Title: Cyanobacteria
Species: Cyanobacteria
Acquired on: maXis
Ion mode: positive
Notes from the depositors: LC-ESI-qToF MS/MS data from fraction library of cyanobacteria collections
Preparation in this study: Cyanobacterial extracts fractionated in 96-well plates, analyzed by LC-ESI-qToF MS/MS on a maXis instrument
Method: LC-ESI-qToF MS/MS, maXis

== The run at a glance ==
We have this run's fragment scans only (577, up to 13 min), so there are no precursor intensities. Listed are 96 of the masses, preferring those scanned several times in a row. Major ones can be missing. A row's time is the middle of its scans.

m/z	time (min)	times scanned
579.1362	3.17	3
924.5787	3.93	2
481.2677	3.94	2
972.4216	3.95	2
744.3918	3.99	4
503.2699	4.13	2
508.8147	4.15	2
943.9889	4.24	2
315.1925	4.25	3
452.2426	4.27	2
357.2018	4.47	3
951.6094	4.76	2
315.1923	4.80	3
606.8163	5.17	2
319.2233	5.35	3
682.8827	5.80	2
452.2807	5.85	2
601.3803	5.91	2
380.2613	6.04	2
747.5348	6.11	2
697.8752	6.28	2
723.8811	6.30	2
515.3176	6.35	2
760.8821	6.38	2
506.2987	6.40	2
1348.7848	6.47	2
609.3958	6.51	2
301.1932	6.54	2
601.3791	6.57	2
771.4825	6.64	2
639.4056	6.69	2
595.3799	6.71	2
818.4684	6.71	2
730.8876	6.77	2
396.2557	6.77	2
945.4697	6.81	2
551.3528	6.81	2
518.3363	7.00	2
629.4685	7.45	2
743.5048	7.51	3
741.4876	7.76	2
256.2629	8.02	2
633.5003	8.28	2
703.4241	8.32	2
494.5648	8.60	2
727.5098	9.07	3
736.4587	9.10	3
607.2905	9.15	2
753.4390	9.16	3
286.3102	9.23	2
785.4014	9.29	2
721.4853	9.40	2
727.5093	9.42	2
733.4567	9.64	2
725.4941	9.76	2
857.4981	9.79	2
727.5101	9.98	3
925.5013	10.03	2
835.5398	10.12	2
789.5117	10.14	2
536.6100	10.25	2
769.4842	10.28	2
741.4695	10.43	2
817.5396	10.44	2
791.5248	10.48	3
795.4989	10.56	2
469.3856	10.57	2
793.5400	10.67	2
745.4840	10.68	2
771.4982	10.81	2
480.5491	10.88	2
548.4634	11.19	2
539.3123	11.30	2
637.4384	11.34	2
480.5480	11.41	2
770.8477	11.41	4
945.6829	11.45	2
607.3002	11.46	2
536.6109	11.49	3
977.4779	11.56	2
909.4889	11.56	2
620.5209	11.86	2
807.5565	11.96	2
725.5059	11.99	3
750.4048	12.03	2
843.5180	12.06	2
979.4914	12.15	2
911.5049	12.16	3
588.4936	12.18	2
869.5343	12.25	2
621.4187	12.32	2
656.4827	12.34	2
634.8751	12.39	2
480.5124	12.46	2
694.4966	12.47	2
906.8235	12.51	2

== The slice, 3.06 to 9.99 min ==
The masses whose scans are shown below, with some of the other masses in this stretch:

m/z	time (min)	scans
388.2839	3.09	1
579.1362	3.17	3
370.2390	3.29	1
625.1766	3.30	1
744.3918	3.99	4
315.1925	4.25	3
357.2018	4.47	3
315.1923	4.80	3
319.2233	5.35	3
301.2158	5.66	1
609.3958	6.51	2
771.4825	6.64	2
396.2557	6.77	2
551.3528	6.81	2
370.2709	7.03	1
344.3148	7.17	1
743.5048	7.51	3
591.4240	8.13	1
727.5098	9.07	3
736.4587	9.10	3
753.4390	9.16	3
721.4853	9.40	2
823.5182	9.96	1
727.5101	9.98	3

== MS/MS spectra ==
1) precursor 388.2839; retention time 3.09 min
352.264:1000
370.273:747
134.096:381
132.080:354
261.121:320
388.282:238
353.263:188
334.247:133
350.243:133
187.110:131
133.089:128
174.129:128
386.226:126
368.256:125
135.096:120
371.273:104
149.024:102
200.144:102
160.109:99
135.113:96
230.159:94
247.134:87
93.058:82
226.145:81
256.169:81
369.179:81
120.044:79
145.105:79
Ion formula probably C24H38NO3+. Estimated probability 0.83.
Peak assignments: m/z 120.044 C7H6NO+; m/z 132.080 C9H10N+; m/z 134.096 C9H12N+; m/z 149.024 C8H5O3+; m/z 174.129 C12H16N+; m/z 187.110 C13H15O+; m/z 200.144 C14H18N+; m/z 226.145 C12H20NO3+; m/z 247.134 C15H19O3+; m/z 256.169 C17H22NO+; m/z 352.264 C24H34NO+; m/z 370.273 C24H36NO2+; m/z 388.282 precursor

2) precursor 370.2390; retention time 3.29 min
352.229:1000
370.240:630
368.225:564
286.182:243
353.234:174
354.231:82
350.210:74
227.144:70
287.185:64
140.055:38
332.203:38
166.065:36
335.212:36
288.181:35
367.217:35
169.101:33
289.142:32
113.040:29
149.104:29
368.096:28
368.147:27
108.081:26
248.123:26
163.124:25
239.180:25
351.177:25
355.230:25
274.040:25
Ion formula probably C23H32NO3+. Estimated probability 0.83.
Peak assignments: m/z 227.144 C16H19O+; m/z 286.182 C18H24NO2+; m/z 352.229 C23H30NO2+; m/z 370.240 precursor

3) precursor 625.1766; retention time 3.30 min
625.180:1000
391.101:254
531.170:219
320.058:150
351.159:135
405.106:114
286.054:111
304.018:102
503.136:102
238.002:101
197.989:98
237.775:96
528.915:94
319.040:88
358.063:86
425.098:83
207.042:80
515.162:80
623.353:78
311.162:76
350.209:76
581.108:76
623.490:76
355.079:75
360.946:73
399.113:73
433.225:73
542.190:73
Ion formula probably C28H33O16+.

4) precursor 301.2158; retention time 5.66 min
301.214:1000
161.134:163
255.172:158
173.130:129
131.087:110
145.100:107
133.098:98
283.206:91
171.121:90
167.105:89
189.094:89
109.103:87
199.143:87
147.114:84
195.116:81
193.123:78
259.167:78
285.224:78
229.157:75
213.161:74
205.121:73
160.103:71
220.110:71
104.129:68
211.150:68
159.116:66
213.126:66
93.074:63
The ion is C20H29O2+. Estimated probability 0.98.
Peak assignments: m/z 109.103 C8H13+; m/z 131.087 C10H11+; m/z 145.100 C11H13+; m/z 159.116 C12H15+; m/z 161.134 C12H17+; m/z 167.105 C10H15O2+; m/z 193.123 C12H17O2+; m/z 205.121 C13H17O2+; m/z 211.150 C16H19+; m/z 213.126 C15H17O+; m/z 213.161 C16H21+; m/z 229.157 C16H21O+; m/z 255.172 C18H23O+; m/z 259.167 C17H23O2+; m/z 283.206 C20H27O+; m/z 301.214 precursor

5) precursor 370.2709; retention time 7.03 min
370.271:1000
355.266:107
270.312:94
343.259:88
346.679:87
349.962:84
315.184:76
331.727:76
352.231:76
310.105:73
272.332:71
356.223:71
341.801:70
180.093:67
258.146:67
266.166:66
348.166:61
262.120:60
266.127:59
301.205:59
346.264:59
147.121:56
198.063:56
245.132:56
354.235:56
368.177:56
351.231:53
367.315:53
Ion formula probably C22H37NNaO2+. Another ion of the same compound would help confirm this.

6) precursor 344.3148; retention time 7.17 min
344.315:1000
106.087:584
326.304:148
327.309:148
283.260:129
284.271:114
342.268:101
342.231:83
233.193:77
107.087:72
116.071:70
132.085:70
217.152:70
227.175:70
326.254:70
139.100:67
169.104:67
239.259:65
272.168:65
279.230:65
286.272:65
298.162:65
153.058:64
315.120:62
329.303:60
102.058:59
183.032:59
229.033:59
The ion is C20H42NO3+. Estimated probability 0.97.
Peak assignments: m/z 106.087 C4H12NO2+; m/z 107.087 C8H11+; m/z 116.071 C5H10NO2+; m/z 283.260 C18H35O2+; m/z 286.272 C17H36NO2+; m/z 326.304 C20H40NO2+; m/z 344.315 precursor

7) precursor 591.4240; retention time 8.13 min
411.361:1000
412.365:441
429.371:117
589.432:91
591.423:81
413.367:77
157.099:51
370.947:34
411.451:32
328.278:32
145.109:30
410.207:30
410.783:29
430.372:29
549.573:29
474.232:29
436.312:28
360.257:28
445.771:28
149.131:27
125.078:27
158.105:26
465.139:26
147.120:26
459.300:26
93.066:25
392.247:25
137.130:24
C35H59O7+; most likely C35H58O7 as [M+H]+. No structure assigned. Estimated probability 0.91.
Peak assignments: m/z 411.361 C29H47O+; m/z 429.371 C29H49O2+; m/z 591.423 precursor
Ranked candidates for C35H58O7 [M+H]+: CCC(CCC(C)C1CCC2C3C(=O)C=C4CC(OC5OC(CO)C(O)C(O)C5O)CCC4(C)C3CCC12C)C(C)C 0.47; not listed 0.53

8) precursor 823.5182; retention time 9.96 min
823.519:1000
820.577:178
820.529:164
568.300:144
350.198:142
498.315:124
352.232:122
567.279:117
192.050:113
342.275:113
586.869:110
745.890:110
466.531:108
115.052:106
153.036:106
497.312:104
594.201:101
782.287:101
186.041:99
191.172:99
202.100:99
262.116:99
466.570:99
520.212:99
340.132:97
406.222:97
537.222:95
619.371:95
Ion formula probably C43H76NaO13+. Another ion of the same compound would help confirm this.

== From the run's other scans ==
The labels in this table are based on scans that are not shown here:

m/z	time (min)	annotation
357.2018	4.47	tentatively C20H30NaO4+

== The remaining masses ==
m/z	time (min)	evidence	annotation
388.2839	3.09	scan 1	tentatively C24H38NO3+
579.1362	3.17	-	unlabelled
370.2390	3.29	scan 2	tentatively C23H32NO3+
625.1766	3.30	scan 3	tentatively C28H33O16+
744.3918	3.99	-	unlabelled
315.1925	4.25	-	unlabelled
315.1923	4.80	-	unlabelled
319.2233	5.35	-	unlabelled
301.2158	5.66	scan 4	C20H29O2+
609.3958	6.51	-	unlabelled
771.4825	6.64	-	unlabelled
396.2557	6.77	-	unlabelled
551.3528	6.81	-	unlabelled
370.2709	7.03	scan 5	tentatively C22H37NNaO2+
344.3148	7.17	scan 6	C20H42NO3+
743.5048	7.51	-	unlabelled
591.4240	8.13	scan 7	probably C35H58O7 [M+H]+
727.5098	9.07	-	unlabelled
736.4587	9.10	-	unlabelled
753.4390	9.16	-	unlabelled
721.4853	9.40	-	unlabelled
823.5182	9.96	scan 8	tentatively C43H76NaO13+
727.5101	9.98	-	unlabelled